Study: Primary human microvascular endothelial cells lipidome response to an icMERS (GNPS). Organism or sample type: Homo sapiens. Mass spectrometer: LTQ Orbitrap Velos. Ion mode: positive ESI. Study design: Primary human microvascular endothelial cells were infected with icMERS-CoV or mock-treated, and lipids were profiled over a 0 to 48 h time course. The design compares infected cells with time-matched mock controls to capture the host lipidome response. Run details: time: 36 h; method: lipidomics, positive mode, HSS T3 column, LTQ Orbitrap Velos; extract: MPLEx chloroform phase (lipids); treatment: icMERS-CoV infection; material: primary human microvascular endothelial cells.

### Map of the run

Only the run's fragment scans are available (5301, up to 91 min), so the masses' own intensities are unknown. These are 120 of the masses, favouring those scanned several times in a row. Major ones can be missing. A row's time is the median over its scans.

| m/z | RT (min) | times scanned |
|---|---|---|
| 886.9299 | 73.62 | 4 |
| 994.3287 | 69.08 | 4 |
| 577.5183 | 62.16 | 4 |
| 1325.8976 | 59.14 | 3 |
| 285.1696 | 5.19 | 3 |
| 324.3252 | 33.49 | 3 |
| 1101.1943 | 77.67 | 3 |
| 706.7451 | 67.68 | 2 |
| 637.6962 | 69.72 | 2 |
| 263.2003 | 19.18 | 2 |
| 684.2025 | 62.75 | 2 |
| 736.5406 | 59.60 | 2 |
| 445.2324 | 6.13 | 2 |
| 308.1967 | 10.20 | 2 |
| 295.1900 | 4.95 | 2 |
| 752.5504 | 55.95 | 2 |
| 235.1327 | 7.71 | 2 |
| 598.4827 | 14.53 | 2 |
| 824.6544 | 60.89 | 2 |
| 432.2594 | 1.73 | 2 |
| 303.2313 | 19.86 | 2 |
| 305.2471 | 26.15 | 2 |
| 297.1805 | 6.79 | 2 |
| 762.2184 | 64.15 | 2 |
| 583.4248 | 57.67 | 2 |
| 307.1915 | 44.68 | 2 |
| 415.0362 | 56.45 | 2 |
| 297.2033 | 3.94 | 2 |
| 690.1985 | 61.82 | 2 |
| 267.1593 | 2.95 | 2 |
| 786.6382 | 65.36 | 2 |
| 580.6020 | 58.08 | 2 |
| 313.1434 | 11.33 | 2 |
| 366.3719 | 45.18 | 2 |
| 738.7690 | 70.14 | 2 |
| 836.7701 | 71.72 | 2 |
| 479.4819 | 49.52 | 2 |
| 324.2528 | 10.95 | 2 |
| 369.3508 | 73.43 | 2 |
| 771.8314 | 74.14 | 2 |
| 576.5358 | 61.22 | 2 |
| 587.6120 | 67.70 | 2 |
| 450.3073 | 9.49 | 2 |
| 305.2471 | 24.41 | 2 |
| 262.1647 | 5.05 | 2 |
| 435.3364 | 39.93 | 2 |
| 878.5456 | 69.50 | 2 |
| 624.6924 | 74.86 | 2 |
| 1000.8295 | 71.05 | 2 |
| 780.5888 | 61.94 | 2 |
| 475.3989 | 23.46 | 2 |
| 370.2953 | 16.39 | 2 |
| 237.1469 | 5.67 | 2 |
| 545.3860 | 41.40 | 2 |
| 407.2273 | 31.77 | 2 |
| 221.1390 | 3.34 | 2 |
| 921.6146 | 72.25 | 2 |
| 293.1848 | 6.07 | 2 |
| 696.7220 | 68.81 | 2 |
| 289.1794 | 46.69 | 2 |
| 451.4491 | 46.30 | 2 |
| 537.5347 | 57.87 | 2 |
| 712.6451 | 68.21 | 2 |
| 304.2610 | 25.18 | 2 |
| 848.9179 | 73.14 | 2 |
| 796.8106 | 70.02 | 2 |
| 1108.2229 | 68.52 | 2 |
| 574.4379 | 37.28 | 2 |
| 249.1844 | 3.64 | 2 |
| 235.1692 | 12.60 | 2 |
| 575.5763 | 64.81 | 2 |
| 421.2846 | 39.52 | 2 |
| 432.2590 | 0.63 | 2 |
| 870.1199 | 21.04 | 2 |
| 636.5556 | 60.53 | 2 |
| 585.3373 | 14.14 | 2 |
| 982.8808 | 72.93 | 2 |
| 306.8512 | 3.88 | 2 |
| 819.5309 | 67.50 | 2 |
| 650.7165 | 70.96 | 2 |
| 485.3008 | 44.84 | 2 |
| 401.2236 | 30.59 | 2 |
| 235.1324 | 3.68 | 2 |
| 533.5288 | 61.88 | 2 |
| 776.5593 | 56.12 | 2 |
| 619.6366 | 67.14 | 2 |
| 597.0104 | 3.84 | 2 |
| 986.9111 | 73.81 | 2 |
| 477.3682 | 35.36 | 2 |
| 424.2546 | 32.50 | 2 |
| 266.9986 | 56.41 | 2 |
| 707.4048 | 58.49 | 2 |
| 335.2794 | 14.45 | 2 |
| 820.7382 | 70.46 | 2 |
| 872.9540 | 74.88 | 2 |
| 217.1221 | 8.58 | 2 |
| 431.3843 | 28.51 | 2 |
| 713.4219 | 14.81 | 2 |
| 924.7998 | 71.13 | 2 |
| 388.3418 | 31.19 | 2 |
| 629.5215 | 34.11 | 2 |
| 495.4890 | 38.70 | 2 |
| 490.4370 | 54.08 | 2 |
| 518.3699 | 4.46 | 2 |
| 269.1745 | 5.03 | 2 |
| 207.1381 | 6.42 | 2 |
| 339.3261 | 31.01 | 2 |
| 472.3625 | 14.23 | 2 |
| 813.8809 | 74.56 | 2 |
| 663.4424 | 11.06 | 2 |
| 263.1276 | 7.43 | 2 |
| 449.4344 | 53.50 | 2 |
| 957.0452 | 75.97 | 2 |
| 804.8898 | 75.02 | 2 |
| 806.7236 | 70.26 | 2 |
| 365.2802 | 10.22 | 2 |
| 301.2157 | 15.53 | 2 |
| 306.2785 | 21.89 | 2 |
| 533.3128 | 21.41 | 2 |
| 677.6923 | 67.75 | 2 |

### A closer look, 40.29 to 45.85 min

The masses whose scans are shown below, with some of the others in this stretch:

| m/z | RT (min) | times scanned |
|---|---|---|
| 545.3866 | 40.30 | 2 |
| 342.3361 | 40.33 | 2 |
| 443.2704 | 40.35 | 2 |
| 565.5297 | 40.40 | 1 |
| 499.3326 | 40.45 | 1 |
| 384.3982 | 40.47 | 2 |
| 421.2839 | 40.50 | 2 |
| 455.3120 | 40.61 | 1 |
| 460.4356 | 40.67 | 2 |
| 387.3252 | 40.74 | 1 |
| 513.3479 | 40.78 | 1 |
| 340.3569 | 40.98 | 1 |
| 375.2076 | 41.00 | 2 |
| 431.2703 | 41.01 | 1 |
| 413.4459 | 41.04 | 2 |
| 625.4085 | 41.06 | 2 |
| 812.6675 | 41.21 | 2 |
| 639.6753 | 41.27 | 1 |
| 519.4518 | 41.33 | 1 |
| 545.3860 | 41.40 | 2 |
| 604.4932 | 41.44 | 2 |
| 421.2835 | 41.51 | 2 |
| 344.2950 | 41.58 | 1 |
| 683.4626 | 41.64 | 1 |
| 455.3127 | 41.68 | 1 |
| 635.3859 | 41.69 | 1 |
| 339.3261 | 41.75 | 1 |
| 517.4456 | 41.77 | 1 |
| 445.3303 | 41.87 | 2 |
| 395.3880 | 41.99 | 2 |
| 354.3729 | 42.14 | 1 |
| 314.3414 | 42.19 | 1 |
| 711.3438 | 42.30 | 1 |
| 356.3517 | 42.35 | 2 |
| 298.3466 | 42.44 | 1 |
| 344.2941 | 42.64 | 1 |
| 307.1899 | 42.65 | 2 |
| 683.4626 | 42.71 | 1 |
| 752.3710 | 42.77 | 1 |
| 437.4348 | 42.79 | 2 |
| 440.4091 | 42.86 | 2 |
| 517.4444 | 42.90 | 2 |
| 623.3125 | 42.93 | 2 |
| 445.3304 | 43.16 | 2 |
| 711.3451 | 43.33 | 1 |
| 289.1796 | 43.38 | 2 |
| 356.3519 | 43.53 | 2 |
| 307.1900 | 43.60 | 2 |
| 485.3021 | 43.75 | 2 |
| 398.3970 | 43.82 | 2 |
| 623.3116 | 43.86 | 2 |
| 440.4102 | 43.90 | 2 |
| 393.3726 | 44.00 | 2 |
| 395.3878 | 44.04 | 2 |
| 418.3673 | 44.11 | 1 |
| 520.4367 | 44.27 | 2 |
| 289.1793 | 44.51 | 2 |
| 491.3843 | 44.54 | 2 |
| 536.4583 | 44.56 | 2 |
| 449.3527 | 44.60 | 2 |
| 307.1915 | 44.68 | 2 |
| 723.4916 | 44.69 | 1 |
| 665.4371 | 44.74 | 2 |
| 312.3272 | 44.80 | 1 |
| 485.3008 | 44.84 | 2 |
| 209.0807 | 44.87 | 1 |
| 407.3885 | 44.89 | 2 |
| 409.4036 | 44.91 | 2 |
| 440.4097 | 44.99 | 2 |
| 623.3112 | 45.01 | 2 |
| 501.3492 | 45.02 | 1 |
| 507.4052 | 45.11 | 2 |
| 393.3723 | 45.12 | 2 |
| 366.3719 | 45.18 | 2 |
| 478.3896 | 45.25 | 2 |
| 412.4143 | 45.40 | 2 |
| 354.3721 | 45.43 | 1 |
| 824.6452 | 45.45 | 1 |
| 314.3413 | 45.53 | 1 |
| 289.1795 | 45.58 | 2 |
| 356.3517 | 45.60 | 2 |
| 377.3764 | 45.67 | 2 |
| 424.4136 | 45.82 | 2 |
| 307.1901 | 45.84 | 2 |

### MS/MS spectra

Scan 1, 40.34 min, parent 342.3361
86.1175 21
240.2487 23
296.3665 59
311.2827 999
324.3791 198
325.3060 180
Ion formula C21H44NO2+; adduct and structure open.

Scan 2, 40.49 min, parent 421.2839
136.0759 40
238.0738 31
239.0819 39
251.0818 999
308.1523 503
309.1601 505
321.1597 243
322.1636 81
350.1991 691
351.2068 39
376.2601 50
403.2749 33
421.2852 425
Ion C27H37N2O2+, likely [M+H]+ of C27H36N2O2; structure open. Estimated probability 0.81.
Possible structures for C27H36N2O2 [M+H]+ (probability):
- CCCCCCCCNc1ccc(NCCCCC)c2c1C(=O)c1ccccc1C2=O (in silico) (0.16)
- CCCCC(CC)CNc1ccc(NCCC(C)C)c2c1C(=O)c1ccccc1C2=O (0.12)
- not listed (0.72)
Assigned peaks:
- 421.2852 precursor
- 350.1991 C22H26N2O2+•
- 321.1597 C20H21N2O2+
- 309.1601 C19H21N2O2+
- 308.1523 C19H20N2O2+•
- 251.0818 C15H11N2O2+

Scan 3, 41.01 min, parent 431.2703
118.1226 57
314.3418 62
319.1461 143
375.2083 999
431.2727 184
Neutral losses: C4H8 to 375.2083. Low-mass fragments fit 118.1226 C6H16NO+.

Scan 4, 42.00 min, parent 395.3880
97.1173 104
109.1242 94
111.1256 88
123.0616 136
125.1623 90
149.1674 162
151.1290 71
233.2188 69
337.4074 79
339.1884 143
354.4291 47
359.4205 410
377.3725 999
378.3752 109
Tentative composition C26H51O2+.

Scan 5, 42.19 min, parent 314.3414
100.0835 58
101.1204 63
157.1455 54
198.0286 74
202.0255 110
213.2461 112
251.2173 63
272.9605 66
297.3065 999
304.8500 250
Tentative composition C20H44NO+. Some main peaks are unassigned, so the spectrum may be mixed.

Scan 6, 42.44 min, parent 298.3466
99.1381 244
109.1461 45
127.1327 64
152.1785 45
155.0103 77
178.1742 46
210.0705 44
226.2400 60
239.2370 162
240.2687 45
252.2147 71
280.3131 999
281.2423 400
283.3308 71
Ion formula C20H44N+; adduct and structure open. Estimated probability 0.90.
Assigned peaks:
- 240.2687 C16H34N+ loss of C4H10

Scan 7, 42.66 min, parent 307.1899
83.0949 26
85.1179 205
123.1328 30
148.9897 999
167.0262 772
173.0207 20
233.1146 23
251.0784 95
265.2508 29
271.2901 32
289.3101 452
Ion formula C18H27O4+; adduct and structure open. This scan alone may not settle the call. Some main peaks are unassigned, so the spectrum may be mixed.

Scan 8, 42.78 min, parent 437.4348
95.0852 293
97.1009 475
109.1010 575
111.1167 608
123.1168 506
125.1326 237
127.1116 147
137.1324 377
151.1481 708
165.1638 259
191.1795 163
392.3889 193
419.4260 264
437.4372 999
Ion formula C29H57O2+; adduct and structure open. Estimated probability 0.96.
Assigned peaks:
- 437.4372 precursor
- 419.4260 C29H55O+ loss of H2O
- 191.1795 C14H23+
- 165.1638 C12H21+
- 151.1481 C11H19+
- 137.1324 C10H17+
- 127.1116 C8H15O+
- 125.1326 C9H17+
- 123.1168 C9H15+
- 111.1167 C8H15+
- 109.1010 C8H13+
- 97.1009 C7H13+
- 95.0852 C7H11+

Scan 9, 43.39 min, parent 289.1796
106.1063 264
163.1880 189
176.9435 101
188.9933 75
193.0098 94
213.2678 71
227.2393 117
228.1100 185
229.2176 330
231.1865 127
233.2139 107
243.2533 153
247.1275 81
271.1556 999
Tentative composition C18H25O3+. This ion alone may not settle the call. Some main peaks are unassigned, so the spectrum may be mixed.

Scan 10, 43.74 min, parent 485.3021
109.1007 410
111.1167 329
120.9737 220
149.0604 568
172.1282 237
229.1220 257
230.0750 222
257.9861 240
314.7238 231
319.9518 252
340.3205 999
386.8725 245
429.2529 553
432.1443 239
Low-mass fragments fit 111.1167 C8H15+, 109.1007 C8H13+.

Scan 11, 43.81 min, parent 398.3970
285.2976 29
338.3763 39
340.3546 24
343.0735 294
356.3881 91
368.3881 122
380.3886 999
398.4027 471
Candidate ion formulas, none certain: C25H52NO2+ 0.77. The first would be C25H51NO2 as [M+H]+. If C25H52NO2+: peaks explained: 380.3886 C25H50NO+, 368.3881 C24H50NO+, 356.3881 C23H50NO+. Neutral losses: CH2O to 368.3881.

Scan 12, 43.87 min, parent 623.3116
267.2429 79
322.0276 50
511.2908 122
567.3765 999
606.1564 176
Tentative composition C38H43N2O6+. Some main peaks are unassigned, so the spectrum may be mixed.

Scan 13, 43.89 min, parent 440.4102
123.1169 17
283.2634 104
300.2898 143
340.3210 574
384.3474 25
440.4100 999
Ion C27H54NO3+, likely [M+H]+ of C27H53NO3; structure open. Estimated probability 0.94.
Possible structures for C27H53NO3 [M+H]+ (probability):
- CCCCCCCCCCCCCCCC(=O)OCCN1C(C)(C)CC(O)CC1(C)C (in silico) (0.20)
- not listed (0.80)
Assigned peaks:
- 440.4100 precursor
- 384.3474 C23H46NO3+ loss of C4H8
- 340.3210 C21H42NO2+
- 300.2898 C18H38NO2+
- 283.2634 C18H35O2+

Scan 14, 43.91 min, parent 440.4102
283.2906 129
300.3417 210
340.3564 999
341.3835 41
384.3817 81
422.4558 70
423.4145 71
Ion C27H54NO3+, likely [M+H]+ of C27H53NO3; structure open. This scan alone may not settle the call. Estimated probability 0.91.
Possible structures for C27H53NO3 [M+H]+ (probability):
- CCCCCCCCCCCCCCCC(=O)OCCN1C(C)(C)CC(O)CC1(C)C (in silico) (0.18)
- not listed (0.82)
Assigned peaks:
- 340.3564 C22H46NO+

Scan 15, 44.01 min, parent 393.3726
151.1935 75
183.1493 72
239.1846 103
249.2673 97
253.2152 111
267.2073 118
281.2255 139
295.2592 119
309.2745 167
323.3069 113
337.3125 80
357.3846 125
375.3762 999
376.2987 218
Tentative composition C26H49O2+. This scan alone may not settle the call. Some main peaks are unassigned, so the spectrum may be mixed.

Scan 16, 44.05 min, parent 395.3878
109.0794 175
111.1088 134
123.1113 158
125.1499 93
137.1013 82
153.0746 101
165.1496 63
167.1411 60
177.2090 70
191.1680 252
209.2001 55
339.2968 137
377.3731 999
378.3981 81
Tentative composition C26H51O2+.

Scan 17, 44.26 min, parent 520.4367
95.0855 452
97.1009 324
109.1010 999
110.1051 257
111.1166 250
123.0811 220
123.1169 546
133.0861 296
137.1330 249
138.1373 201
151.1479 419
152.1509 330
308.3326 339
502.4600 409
Candidate ion formulas, none certain: C32H58NO4+ 0.57. If C32H58NO4+: assigned product ions: 308.3326 C21H42N+, 151.1479 C11H19+, 137.1330 C10H17+, 123.1169 C9H15+, 123.0811 C8H11O+, 111.1166 C8H15+, 109.1010 C8H13+, 97.1009 C7H13+, 95.0855 C7H11+.

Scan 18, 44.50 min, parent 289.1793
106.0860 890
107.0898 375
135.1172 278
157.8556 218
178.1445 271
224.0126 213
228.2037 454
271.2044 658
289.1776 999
Tentative composition C18H25O3+. This ion alone may not settle the call.

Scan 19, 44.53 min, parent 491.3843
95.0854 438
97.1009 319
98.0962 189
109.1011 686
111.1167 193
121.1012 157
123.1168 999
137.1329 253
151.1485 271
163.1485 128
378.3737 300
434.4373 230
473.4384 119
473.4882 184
Candidate ion formulas, none certain: C29H51N2O4+ 0.68. The first would be C29H50N2O4 as [M+H]+. If C29H51N2O4+: fragment formulas: 378.3737 C25H48NO+, 163.1485 C12H19+, 151.1485 C11H19+, 137.1329 C10H17+, 123.1168 C9H15+, 121.1012 C9H13+, 111.1167 C8H15+, 109.1011 C8H13+, 98.0962 C6H12N+, 97.1009 C7H13+, 95.0854 C7H11+.

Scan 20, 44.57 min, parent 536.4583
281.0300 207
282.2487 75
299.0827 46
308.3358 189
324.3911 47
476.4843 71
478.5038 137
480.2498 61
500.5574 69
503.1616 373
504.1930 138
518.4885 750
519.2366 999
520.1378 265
Likely siloxane background ion. This scan alone may not settle the call. Estimated probability 0.93.

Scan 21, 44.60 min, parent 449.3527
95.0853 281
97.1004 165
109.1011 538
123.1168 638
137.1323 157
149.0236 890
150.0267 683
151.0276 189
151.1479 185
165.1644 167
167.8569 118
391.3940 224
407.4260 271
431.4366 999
Low-mass fragments fit 165.1644 C12H21+, 151.1479 C11H19+, 137.1323 C10H17+, 123.1168 C9H15+, 109.1011 C8H13+, 95.0853 C7H11+.

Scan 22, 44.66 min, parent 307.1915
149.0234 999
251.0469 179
Ion C18H27O4+, likely [M+H]+ of C18H26O4; structure open. Estimated probability 1.00. Likely class: Benzene and substituted derivatives.
Assigned peaks:
- 149.0234 C8H5O3+

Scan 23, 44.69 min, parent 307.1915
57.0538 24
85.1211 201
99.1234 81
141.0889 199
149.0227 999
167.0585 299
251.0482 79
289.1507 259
Ion C18H27O4+, likely [M+H]+ of C18H26O4; structure open. This scan alone may not settle the call. Estimated probability 0.90.
Assigned peaks:
- 149.0227 C8H5O3+

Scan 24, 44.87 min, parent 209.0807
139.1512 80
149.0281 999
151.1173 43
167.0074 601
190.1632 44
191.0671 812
Ion C11H13O4+, likely [M+H]+ of C11H12O4; structure open. Some main peaks are unassigned, so the spectrum may be mixed.

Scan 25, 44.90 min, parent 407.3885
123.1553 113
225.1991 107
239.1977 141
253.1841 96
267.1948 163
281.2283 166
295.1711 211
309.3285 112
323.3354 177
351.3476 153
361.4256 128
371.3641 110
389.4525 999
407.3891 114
Ion formula C27H51O2+; adduct and structure open. This scan alone may not settle the call. Some main peaks are unassigned, so the spectrum may be mixed.

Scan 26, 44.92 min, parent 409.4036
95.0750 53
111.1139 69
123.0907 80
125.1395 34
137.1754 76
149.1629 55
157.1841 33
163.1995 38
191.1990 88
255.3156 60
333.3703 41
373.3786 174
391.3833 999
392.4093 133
Ion formula C27H53O2+; adduct and structure open. This scan alone may not settle the call. Some main peaks are unassigned, so the spectrum may be mixed.

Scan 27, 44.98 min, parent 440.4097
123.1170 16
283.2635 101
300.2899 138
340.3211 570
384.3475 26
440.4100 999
Ion C27H54NO3+, likely [M+H]+ of C27H53NO3; structure open. Estimated probability 0.94.
Possible structures for C27H53NO3 [M+H]+ (probability):
- CCCCCCCCCCCCCCCC(=O)OCCN1C(C)(C)CC(O)CC1(C)C (in silico) (0.20)
- not listed (0.80)
Assigned peaks:
- 440.4100 precursor
- 384.3475 C23H46NO3+ loss of C4H8
- 340.3211 C21H42NO2+
- 300.2899 C18H38NO2+
- 283.2635 C18H35O2+

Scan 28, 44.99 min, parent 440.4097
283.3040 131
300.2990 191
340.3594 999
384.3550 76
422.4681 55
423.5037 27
Ion formula C27H54NO3+; adduct and structure open. This scan alone may not settle the call.

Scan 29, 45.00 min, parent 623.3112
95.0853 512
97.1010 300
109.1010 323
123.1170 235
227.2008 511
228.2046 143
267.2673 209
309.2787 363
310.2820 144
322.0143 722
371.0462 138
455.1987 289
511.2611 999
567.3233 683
Candidate ion formulas, none certain: C38H43N2O6+ 0.16. Low-mass fragments fit 123.1170 C9H15+, 109.1010 C8H13+, 97.1010 C7H13+, 95.0853 C7H11+.

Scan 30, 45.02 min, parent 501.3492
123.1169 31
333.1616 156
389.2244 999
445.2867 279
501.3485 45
Ion C31H50O3P+, likely [M+H]+ of C31H49O3P; structure open. Estimated probability 0.97.
Assigned peaks:
- 501.3485 precursor
- 445.2867 C27H42O3P+ loss of C4H8
- 389.2244 C23H34O3P+
- 333.1616 C19H26O3P+

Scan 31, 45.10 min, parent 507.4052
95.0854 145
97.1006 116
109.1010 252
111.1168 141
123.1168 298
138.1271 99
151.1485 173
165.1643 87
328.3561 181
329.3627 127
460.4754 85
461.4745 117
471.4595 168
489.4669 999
Low-mass fragments fit 165.1643 C12H21+, 151.1485 C11H19+, 138.1271 C9H16N+, 123.1168 C9H15+, 111.1168 C8H15+, 109.1010 C8H13+, 97.1006 C7H13+, 95.0854 C7H11+.

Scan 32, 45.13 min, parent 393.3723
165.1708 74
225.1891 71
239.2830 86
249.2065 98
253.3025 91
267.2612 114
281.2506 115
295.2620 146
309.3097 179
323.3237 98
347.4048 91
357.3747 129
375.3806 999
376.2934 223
Tentative composition C26H49O2+. This scan alone may not settle the call. Some main peaks are unassigned, so the spectrum may be mixed.

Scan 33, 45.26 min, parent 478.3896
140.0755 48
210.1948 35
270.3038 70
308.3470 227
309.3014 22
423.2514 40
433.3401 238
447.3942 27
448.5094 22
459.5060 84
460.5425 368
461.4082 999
Tentative composition C29H52NO4+. This scan alone may not settle the call. Some main peaks are unassigned, so the spectrum may be mixed.

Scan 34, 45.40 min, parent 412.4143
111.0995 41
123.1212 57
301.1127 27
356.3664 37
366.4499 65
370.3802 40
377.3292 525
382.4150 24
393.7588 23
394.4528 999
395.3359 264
Tentative composition C26H54NO2+. Some main peaks are unassigned, so the spectrum may be mixed.

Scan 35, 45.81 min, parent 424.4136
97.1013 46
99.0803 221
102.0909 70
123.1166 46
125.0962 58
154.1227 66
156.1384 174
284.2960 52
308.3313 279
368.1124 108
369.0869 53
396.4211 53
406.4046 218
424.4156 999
Tentative composition C27H54NO2+. This ion alone may not settle the call. Estimated probability 0.51.
Assigned peaks:
- 424.4156 precursor
- 406.4046 C27H52NO+ loss of H2O
- 396.4211 C26H54NO+ loss of CO
- 308.3313 C21H42N+
- 284.2960 C18H38NO+
- 156.1384 C9H18NO+
- 154.1227 C9H16NO+
- 125.0962 C8H13O+
- 123.1166 C9H15+
- 99.0803 C6H11O+
- 97.1013 C7H13+

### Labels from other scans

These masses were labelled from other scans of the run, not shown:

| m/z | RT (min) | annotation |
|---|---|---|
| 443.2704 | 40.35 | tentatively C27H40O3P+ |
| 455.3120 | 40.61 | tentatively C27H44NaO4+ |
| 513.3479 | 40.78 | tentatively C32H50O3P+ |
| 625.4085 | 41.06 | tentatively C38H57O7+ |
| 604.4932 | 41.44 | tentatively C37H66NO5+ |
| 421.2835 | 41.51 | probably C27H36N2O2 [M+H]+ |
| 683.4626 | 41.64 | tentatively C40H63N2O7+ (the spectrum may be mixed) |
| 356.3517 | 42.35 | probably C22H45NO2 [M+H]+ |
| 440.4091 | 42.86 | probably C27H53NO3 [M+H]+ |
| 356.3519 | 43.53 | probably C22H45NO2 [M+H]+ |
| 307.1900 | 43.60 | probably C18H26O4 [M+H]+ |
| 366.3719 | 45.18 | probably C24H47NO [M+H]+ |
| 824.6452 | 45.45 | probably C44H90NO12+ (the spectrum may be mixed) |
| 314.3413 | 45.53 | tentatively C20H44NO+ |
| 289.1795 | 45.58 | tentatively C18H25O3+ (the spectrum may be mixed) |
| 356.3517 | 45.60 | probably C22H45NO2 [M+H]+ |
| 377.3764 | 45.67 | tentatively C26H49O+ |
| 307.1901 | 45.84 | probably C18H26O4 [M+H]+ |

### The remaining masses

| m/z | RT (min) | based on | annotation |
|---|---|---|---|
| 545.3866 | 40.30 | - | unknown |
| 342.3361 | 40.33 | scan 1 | probably C21H44NO2+ |
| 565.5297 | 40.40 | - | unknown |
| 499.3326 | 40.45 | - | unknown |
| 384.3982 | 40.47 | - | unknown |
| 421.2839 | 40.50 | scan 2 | probably C27H36N2O2 [M+H]+ |
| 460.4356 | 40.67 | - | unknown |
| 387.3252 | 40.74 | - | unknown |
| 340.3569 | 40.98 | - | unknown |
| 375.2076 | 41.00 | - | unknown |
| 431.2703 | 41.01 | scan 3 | unknown |
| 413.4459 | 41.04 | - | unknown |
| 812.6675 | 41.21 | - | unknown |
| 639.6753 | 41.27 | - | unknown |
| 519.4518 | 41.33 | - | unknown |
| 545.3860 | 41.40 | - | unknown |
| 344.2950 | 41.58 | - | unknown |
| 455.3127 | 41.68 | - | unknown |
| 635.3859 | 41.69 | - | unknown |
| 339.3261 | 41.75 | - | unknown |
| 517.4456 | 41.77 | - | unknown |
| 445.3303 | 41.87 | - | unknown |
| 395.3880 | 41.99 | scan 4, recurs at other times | tentatively C26H51O2+ (perhaps background, or a peak's tail) |
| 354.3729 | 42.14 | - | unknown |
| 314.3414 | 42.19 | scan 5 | tentatively C20H44NO+ (the spectrum may be mixed) |
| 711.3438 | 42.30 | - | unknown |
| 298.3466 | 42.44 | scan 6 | C20H44N+ |
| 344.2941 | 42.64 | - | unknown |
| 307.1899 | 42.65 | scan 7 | probably C18H27O4+ (the spectrum may be mixed) |
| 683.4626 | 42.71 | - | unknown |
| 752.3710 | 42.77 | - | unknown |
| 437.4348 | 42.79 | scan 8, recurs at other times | C29H57O2+ (perhaps background, or a peak's tail) |
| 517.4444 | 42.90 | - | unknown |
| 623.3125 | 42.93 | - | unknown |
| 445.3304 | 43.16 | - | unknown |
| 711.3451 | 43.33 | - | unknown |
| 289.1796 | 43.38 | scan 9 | tentatively C18H25O3+ (the spectrum may be mixed) |
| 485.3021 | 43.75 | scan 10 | unknown |
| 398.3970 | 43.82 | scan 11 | unknown |
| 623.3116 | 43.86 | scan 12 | tentatively C38H43N2O6+ (the spectrum may be mixed) |
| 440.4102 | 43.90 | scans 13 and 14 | probably C27H53NO3 [M+H]+ |
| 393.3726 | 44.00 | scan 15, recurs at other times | tentatively C26H49O2+ (the spectrum may be mixed) (perhaps background, or a peak's tail) |
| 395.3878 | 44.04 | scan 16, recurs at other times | tentatively C26H51O2+ (perhaps background, or a peak's tail) |
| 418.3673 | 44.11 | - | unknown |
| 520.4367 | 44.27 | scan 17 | unknown |
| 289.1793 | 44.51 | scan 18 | tentatively C18H25O3+ |
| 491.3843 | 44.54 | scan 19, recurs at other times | unknown (perhaps background, or a peak's tail) |
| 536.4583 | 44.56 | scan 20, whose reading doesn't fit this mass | unknown |
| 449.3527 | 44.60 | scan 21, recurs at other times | unknown (perhaps background, or a peak's tail) |
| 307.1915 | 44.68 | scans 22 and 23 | probably C18H26O4 [M+H]+ |
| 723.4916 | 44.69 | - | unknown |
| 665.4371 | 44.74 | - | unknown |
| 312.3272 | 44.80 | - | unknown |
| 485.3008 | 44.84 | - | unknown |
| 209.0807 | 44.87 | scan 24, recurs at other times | probably C11H12O4 [M+H]+ (the spectrum may be mixed) (perhaps background, or a peak's tail) |
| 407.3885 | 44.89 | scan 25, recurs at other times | probably C27H51O2+ (the spectrum may be mixed) (perhaps background, or a peak's tail) |
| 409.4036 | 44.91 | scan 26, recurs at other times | probably C27H53O2+ (the spectrum may be mixed) (perhaps background, or a peak's tail) |
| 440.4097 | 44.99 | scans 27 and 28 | probably C27H53NO3 [M+H]+ |
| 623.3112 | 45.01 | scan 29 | unknown |
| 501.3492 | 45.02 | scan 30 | probably C31H49O3P [M+H]+ |
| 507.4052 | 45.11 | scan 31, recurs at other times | unknown (perhaps background, or a peak's tail) |
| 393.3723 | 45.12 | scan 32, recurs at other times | tentatively C26H49O2+ (the spectrum may be mixed) (perhaps background, or a peak's tail) |
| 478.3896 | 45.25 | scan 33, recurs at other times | tentatively C29H52NO4+ (the spectrum may be mixed) (perhaps background, or a peak's tail) |
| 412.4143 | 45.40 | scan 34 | tentatively C26H54NO2+ (the spectrum may be mixed) |
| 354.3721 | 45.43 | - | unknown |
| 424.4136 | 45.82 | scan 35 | tentatively C27H54NO2+ |